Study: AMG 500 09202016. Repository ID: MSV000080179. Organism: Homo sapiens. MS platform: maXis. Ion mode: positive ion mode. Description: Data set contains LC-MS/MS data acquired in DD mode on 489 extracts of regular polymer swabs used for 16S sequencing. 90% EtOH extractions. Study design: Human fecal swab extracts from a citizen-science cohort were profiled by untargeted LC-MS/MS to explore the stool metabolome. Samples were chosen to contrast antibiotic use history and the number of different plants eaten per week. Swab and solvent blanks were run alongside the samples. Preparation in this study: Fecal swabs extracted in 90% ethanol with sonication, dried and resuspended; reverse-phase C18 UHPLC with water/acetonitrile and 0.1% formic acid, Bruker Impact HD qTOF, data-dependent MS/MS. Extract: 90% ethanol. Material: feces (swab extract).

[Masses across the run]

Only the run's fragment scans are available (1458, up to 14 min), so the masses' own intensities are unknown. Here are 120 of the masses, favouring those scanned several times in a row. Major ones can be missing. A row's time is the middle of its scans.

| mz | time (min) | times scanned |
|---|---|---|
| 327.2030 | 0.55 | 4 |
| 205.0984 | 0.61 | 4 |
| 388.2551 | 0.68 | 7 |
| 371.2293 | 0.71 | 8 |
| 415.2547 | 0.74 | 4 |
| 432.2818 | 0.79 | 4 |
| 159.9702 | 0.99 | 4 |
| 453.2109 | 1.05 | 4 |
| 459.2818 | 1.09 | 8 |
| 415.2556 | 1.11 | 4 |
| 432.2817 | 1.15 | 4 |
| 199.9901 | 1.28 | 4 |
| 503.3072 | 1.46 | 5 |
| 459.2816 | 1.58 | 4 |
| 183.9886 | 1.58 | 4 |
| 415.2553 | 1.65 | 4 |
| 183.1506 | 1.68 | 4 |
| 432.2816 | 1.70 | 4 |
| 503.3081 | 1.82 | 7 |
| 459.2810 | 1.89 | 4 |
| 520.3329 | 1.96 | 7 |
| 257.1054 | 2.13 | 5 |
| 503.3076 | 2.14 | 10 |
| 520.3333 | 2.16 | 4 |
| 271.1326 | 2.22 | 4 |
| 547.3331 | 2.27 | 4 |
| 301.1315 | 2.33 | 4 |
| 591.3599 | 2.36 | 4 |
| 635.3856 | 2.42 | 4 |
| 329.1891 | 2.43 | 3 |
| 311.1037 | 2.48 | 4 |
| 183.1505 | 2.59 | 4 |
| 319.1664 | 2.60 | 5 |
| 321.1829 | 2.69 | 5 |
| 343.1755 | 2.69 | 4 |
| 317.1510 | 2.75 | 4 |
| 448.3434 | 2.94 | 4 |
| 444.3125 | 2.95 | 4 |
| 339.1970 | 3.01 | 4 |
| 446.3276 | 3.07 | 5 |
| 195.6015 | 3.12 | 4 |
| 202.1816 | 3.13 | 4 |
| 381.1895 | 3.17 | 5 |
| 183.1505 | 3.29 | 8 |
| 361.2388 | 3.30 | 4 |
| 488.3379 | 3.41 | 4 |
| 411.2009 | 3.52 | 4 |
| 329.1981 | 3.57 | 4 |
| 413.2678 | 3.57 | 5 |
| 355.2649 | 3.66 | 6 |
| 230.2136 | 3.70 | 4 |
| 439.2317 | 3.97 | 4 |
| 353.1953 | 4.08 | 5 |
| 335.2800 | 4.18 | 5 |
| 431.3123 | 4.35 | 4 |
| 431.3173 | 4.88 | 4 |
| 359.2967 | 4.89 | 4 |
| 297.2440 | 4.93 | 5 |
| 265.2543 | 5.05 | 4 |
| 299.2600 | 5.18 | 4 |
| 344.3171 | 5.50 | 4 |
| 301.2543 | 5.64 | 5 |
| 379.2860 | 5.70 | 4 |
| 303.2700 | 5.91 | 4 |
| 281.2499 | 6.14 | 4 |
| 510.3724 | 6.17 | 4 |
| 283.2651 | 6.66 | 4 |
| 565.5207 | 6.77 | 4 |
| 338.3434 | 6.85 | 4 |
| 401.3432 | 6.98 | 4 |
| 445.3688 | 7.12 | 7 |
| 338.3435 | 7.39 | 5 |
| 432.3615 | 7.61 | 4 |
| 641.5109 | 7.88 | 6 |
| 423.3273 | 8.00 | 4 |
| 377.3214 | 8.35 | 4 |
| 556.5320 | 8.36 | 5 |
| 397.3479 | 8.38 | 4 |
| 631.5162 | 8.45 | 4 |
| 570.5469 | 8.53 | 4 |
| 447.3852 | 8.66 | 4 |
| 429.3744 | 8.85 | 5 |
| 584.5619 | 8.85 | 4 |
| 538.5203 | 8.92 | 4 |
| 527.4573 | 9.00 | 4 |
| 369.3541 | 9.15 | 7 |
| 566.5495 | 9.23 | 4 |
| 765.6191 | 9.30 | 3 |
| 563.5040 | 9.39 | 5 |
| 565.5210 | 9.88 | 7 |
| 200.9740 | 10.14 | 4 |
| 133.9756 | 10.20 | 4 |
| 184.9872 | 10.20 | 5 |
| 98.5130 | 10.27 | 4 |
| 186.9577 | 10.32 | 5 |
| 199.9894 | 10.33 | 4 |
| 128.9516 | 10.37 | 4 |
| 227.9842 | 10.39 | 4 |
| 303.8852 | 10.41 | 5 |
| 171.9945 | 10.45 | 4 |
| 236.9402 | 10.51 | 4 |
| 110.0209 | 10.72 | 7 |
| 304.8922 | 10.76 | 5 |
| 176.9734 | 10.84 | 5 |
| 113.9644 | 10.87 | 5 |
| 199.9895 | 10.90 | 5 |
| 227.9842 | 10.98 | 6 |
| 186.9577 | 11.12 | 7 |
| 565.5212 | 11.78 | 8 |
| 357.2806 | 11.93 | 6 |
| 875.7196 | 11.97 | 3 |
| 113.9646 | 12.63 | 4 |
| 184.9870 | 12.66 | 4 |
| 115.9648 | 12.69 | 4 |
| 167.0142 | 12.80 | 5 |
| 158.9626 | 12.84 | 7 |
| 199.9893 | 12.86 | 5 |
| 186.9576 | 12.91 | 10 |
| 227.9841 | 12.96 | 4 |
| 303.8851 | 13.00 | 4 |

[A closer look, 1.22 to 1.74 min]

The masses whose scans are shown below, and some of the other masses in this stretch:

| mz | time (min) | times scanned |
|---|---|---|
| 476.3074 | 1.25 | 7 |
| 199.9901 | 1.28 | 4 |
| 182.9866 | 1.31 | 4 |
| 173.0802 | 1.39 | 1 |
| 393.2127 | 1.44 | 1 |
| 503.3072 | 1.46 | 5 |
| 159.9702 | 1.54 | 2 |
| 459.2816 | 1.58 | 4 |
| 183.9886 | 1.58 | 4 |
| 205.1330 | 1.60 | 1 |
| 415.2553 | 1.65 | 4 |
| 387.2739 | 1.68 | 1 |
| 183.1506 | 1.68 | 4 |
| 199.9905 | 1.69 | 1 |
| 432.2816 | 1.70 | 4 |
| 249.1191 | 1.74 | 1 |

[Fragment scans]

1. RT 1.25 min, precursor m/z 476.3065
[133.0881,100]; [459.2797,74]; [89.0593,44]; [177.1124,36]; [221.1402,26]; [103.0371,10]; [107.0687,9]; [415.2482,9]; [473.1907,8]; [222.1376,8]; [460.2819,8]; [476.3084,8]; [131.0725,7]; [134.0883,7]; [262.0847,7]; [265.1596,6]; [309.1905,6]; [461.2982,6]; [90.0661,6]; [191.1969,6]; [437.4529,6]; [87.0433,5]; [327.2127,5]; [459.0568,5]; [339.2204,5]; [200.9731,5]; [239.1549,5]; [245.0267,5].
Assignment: Likely decaethylene glycol, OCCOCCOCCOCCOCCOCCOCCOCCOCCOCCO or a close isomer (C20H42O11, [M+NH4]+). (p = 0.85). Class: Organooxygen compounds.
Peaks: 87.0433 C4H7O2+; 89.0593 C4H9O2+; 131.0725 C6H11O3+; 133.0881 C6H13O3+; 177.1124 C8H17O4+; 221.1402 C10H21O5+; 459.2797 C20H43O11+; 476.3084 precursor
Candidates for C20H42O11 [M+NH4]+, with the chance of each: decaethylene glycol, OCCOCCOCCOCCOCCOCCOCCOCCOCCOCCO 0.39; other 0.61

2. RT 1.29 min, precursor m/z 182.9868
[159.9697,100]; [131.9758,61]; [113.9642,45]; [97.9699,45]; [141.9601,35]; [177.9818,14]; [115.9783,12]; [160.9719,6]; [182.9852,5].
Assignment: Reads as inorganic or metal-containing ion. (p = 0.80)

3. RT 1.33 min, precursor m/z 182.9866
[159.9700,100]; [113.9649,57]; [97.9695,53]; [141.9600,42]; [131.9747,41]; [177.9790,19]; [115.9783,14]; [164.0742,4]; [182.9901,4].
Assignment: Reads as inorganic or metal-containing ion. (p = 0.80)

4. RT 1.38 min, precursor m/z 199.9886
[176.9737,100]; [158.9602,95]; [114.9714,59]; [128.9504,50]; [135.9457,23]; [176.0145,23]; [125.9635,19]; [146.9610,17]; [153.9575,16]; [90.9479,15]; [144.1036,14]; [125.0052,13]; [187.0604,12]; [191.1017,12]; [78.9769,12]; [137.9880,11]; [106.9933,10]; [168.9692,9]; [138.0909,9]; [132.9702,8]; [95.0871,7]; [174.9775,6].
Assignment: Reads as inorganic or metal-containing ion. (p = 0.80)

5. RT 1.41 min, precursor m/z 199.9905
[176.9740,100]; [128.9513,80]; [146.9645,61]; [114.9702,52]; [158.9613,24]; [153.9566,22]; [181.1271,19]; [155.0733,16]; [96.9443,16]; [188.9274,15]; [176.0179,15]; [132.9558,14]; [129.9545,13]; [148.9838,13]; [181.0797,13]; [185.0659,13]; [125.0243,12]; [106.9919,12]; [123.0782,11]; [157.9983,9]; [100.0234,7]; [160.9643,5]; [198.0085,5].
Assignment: Reads as inorganic or metal-containing ion. (p = 0.80)

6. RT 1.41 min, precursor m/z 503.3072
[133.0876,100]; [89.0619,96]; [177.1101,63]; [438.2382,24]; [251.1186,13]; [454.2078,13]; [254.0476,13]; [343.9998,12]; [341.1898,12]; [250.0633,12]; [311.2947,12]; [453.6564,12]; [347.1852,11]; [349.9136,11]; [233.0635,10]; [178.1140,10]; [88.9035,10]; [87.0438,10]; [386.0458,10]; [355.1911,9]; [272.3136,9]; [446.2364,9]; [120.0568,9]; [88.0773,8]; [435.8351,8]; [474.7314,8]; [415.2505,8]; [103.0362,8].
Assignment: Likely undecaethylene glycol, OCCOCCOCCOCCOCCOCCOCCOCCOCCOCCOCCO (C22H46O12, [M+H]+). Much of the strong signal is not assigned to this ion.

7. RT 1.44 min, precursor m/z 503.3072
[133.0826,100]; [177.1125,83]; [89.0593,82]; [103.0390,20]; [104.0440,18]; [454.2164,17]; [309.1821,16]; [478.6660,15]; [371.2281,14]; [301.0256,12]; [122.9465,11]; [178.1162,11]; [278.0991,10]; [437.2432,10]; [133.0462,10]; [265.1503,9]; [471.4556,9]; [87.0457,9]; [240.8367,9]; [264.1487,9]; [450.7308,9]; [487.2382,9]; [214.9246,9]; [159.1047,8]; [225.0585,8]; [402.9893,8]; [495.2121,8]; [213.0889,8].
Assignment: Best ion formula, uncertain: C22H47O12+.

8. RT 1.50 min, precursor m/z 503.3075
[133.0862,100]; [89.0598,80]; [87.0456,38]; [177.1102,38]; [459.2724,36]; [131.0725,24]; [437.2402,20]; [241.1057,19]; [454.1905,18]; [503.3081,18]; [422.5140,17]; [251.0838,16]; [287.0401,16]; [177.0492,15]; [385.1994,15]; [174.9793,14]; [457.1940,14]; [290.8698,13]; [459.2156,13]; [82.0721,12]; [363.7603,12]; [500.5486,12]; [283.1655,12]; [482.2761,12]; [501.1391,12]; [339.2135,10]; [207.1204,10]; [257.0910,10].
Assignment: Likely undecaethylene glycol, OCCOCCOCCOCCOCCOCCOCCOCCOCCOCCOCCO (C22H46O12, [M+H]+).

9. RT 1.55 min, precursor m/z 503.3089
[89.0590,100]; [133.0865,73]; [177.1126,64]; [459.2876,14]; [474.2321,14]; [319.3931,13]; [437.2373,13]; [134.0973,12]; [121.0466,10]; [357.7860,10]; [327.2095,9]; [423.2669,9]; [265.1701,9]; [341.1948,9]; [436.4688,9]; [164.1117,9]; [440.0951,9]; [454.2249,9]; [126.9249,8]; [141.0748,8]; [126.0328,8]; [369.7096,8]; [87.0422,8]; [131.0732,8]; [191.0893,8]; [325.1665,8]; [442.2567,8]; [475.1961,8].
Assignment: Likely undecaethylene glycol, OCCOCCOCCOCCOCCOCCOCCOCCOCCOCCOCCO (C22H46O12, [M+H]+). (p = 0.85). Class: Organooxygen compounds.
Peaks: 89.0590 C4H9O2+ (*CCOCCO); 133.0865 C6H13O3+ (*CCOCCOCCO); 177.1126 C8H17O4+ (*CCOCCOCCOCCO); 437.2373 C20H37O10+
Candidates for C22H46O12 [M+H]+, with the chance of each: undecaethylene glycol, OCCOCCOCCOCCOCCOCCOCCOCCOCCOCCOCCO 0.85; other 0.15

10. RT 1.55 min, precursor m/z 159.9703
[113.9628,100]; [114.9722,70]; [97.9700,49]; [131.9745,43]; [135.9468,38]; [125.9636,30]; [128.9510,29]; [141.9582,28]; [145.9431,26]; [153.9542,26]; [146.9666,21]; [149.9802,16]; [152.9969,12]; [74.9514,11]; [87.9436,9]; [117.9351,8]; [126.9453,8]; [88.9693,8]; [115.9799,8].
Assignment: Reads as inorganic or metal-containing ion. (p = 0.80)

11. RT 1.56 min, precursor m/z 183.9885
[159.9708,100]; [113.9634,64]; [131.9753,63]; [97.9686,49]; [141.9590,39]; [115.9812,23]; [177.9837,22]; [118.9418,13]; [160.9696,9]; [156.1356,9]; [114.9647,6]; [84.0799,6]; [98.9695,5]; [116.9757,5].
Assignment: Reads as inorganic or metal-containing ion. (p = 0.80)

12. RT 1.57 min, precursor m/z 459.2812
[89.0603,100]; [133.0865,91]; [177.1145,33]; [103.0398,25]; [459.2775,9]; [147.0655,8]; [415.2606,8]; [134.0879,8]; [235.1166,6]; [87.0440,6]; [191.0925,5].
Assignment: Likely decaethylene glycol, OCCOCCOCCOCCOCCOCCOCCOCCOCCOCCO (C20H42O11, [M+H]+). (p = 0.77). Class: Organooxygen compounds.
Peaks: 87.0440 C4H7O2+; 89.0603 C4H9O2+ (*CCOCCO); 103.0398 C4H7O3+; 133.0865 C6H13O3+ (*CCOCCOCCO); 147.0655 C6H11O4+; 177.1145 C8H17O4+ (*CCOCCOCCOCCO); 191.0925 C8H15O5+; 459.2775 precursor
Candidates for C20H42O11 [M+H]+, with the chance of each: decaethylene glycol, OCCOCCOCCOCCOCCOCCOCCOCCOCCOCCO 0.77; other 0.23

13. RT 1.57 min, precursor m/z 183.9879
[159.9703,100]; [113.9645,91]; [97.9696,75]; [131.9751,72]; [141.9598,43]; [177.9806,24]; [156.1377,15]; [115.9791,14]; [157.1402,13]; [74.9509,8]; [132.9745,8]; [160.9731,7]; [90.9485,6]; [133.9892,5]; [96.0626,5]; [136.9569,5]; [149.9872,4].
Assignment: Reads as inorganic or metal-containing ion. (p = 0.80)

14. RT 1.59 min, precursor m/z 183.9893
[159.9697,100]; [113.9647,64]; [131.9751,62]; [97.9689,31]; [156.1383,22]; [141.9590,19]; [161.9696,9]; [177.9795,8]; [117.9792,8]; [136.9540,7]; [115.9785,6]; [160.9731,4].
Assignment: Reads as inorganic or metal-containing ion. (p = 0.80)

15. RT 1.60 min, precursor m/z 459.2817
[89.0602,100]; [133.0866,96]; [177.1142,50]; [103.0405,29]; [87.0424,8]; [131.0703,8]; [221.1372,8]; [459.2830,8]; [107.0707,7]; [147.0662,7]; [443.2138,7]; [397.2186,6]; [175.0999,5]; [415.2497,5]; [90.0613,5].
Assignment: Likely decaethylene glycol, OCCOCCOCCOCCOCCOCCOCCOCCOCCOCCO (C20H42O11, [M+H]+). (p = 0.76). Class: Organooxygen compounds.
Peaks: 89.0602 C4H9O2+ (*CCOCCO); 103.0405 C4H7O3+; 107.0707 C4H11O3+ (*OCCOCCO); 131.0703 C6H11O3+; 133.0866 C6H13O3+ (*CCOCCOCCO); 147.0662 C6H11O4+; 177.1142 C8H17O4+ (*CCOCCOCCOCCO); 459.2830 precursor
Candidates for C20H42O11 [M+H]+, with the chance of each: decaethylene glycol, OCCOCCOCCOCCOCCOCCOCCOCCOCCOCCO 0.76; other 0.24

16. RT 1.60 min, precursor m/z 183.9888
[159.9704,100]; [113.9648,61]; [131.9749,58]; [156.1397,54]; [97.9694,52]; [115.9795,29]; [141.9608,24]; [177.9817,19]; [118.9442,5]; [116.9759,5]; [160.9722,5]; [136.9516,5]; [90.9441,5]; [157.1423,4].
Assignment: Reads as inorganic or metal-containing ion. (p = 0.80)

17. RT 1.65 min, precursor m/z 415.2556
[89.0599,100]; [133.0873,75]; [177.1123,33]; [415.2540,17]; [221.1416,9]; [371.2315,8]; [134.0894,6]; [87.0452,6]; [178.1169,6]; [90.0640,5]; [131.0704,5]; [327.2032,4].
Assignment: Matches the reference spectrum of Nonaethylene glycol. Formula C18H38O10, ion [M+H]+, structure OCCOCCOCCOCCOCCOCCOCCOCCOCCO. Stereochemistry is not determined. Compound class: Organic oxygen compounds > Organooxygen compounds.
Peaks: 87.0452 C4H7O2+; 89.0599 C4H9O2+ (*CCOCCO); 131.0704 C6H11O3+; 133.0873 C6H13O3+ (*CCOCCOCCO); 177.1123 C8H17O4+ (*CCOCCOCCOCCO); 221.1416 C10H21O5+ (*CCOCCOCCOCCOCCO); 327.2032 C14H31O8+ (*OCCOCCOCCOCCOCCOCCOCCO); 371.2315 C16H35O9+; 415.2540 precursor

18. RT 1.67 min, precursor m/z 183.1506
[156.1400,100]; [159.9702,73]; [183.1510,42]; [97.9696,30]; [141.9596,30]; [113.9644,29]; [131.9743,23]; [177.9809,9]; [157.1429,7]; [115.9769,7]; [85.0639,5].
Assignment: Ion C10H19N2O+, likely [M+H]+ of C10H18N2O; structure open. Much of the strong signal is not assigned to this ion.

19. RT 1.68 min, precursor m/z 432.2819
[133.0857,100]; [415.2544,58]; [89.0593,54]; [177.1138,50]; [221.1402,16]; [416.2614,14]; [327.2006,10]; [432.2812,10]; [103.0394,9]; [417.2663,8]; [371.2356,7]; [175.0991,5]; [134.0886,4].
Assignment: Appears at about the same time as scan 17, and together they fit one molecule, C18H38O10, as [M+H]+ there and [M+NH4]+ here. Likely Nonaethylene glycol, OCCOCCOCCOCCOCCOCCOCCOCCOCCO (C18H38O10, [M+NH4]+). (p = 0.84). Class: Organooxygen compounds.
Peaks: 89.0593 C4H9O2+ (*CCOCCO); 103.0394 C4H7O3+; 133.0857 C6H13O3+ (*CCOCCOCCO); 175.0991 C8H15O4+; 177.1138 C8H17O4+ (*CCOCCOCCOCCO); 221.1402 C10H21O5+ (*CCOCCOCCOCCOCCO); 327.2006 C14H31O8+ (*OCCOCCOCCOCCOCCOCCOCCO); 415.2544 C18H39O10+; 432.2812 precursor
Candidates for C18H38O10 [M+NH4]+, with the chance of each: Nonaethylene glycol, OCCOCCOCCOCCOCCOCCOCCOCCOCCO 0.84; other 0.16

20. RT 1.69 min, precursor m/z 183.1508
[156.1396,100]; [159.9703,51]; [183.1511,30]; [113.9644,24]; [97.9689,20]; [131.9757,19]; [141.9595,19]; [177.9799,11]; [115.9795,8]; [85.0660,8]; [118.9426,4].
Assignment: Ion C10H19N2O+, likely [M+H]+ of C10H18N2O; structure open. Much of the strong signal is not assigned to this ion.

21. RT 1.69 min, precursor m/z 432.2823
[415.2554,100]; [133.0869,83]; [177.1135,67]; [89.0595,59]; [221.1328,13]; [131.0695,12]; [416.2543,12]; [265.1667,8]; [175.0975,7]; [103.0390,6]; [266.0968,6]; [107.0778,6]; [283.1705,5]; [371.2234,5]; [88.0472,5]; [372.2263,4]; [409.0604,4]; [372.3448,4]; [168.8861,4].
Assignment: Elutes with scan 17, and the two masses fit one molecule, C18H38O10, as [M+H]+ there and [M+NH4]+ here. Likely Nonaethylene glycol, OCCOCCOCCOCCOCCOCCOCCOCCOCCO (C18H38O10, [M+NH4]+). (p = 0.82). Class: Organooxygen compounds.
Peaks: 89.0595 C4H9O2+ (*CCOCCO); 103.0390 C4H7O3+; 133.0869 C6H13O3+ (*CCOCCOCCO); 175.0975 C8H15O4+; 177.1135 C8H17O4+ (*CCOCCOCCOCCO); 221.1328 C17H17+; 372.2263 C15H34NO9+; 415.2554 C18H39O10+; 416.2543 C17H38NO10+
Candidates for C18H38O10 [M+NH4]+, with the chance of each: Nonaethylene glycol, OCCOCCOCCOCCOCCOCCOCCOCCOCCO 0.82; other 0.18

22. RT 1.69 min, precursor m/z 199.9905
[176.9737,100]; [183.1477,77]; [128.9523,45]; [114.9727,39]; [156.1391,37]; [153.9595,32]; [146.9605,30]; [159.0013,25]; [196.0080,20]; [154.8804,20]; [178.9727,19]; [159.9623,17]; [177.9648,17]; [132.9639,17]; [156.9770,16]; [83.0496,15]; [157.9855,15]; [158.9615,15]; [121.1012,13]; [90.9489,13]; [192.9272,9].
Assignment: Reads as inorganic or metal-containing ion. This scan alone may not settle the call. (p = 0.78)

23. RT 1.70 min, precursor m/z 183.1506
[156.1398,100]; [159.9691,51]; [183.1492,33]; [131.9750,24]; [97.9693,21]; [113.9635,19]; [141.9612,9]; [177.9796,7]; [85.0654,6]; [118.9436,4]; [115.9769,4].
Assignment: Ion C10H19N2O+, likely [M+H]+ of C10H18N2O; structure open.

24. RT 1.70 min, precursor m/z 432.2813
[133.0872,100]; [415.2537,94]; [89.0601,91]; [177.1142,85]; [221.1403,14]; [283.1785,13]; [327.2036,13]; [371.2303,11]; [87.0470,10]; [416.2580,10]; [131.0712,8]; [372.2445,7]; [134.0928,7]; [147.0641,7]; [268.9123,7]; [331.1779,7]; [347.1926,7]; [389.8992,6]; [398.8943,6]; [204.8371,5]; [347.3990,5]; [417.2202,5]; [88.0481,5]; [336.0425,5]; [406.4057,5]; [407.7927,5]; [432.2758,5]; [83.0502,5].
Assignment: Comes out with scan 17, and together they fit one molecule, C18H38O10, as [M+H]+ there and [M+NH4]+ here. Likely Nonaethylene glycol, OCCOCCOCCOCCOCCOCCOCCOCCOCCO (C18H38O10, [M+NH4]+). (p = 0.83). Class: Organooxygen compounds.
Peaks: 83.0502 C5H7O+; 89.0601 C4H9O2+ (*CCOCCO); 131.0712 C6H11O3+; 133.0872 C6H13O3+ (*CCOCCOCCO); 177.1142 C8H17O4+ (*CCOCCOCCOCCO); 221.1403 C10H21O5+ (*CCOCCOCCOCCOCCO); 283.1785 C12H27O7+ (*OCCOCCOCCOCCOCCOCCO); 327.2036 C14H31O8+ (*OCCOCCOCCOCCOCCOCCOCCO); 371.2303 C16H35O9+ (*OCCOCCOCCOCCOCCOCCOCCOCCO); 415.2537 C18H39O10+
Candidates for C18H38O10 [M+NH4]+, with the chance of each: Nonaethylene glycol, OCCOCCOCCOCCOCCOCCOCCOCCOCCO 0.83; other 0.17

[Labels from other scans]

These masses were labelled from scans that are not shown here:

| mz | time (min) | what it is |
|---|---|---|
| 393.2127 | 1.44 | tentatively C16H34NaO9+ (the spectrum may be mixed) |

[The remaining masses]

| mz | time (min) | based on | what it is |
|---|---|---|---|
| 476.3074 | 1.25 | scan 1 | likely decaethylene glycol or an isomer, C20H42O11 [M+NH4]+, usually a lab contaminant |
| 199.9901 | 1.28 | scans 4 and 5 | probably an inorganic or metal-containing ion |
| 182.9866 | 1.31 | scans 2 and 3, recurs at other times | probably an inorganic or metal-containing ion (perhaps background, or a peak's tail) |
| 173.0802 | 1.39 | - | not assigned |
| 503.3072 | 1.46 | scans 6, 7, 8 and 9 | likely undecaethylene glycol, C22H46O12 [M+H]+ (the spectrum may be mixed), usually a lab contaminant |
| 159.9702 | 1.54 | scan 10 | probably an inorganic or metal-containing ion |
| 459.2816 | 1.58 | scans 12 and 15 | likely decaethylene glycol, C20H42O11 [M+H]+, usually a lab contaminant |
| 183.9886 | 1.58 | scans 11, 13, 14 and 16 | probably an inorganic or metal-containing ion |
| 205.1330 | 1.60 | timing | probably [M+Na]+ of the molecule that gives 183.1506 (C10H18N2O) |
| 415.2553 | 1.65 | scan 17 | putatively Nonaethylene glycol, C18H38O10 [M+H]+, usually a lab contaminant |
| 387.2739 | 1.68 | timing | probably [2M+Na]+ of the molecule that gives 183.1506 (C10H18N2O) |
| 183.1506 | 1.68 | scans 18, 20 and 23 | probably C10H18N2O [M+H]+ (the spectrum may be mixed) |
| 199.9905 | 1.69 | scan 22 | probably an inorganic or metal-containing ion |
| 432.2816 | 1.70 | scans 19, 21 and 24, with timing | probably [M+NH4]+ of the molecule that gives 415.2553 (putatively Nonaethylene glycol), usually a lab contaminant |
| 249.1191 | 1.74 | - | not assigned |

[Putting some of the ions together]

- At 1.65 min, 2 masses probably come from one molecule, putatively Nonaethylene glycol (C18H38O10), usually a lab contaminant: 415.2553 [M+H]+ and 432.2816 [M+NH4]+.
- At 1.68 min, 3 masses probably come from one molecule, C10H18N2O: 183.1506 [M+H]+, 205.1330 [M+Na]+ and 387.2739 [2M+Na]+.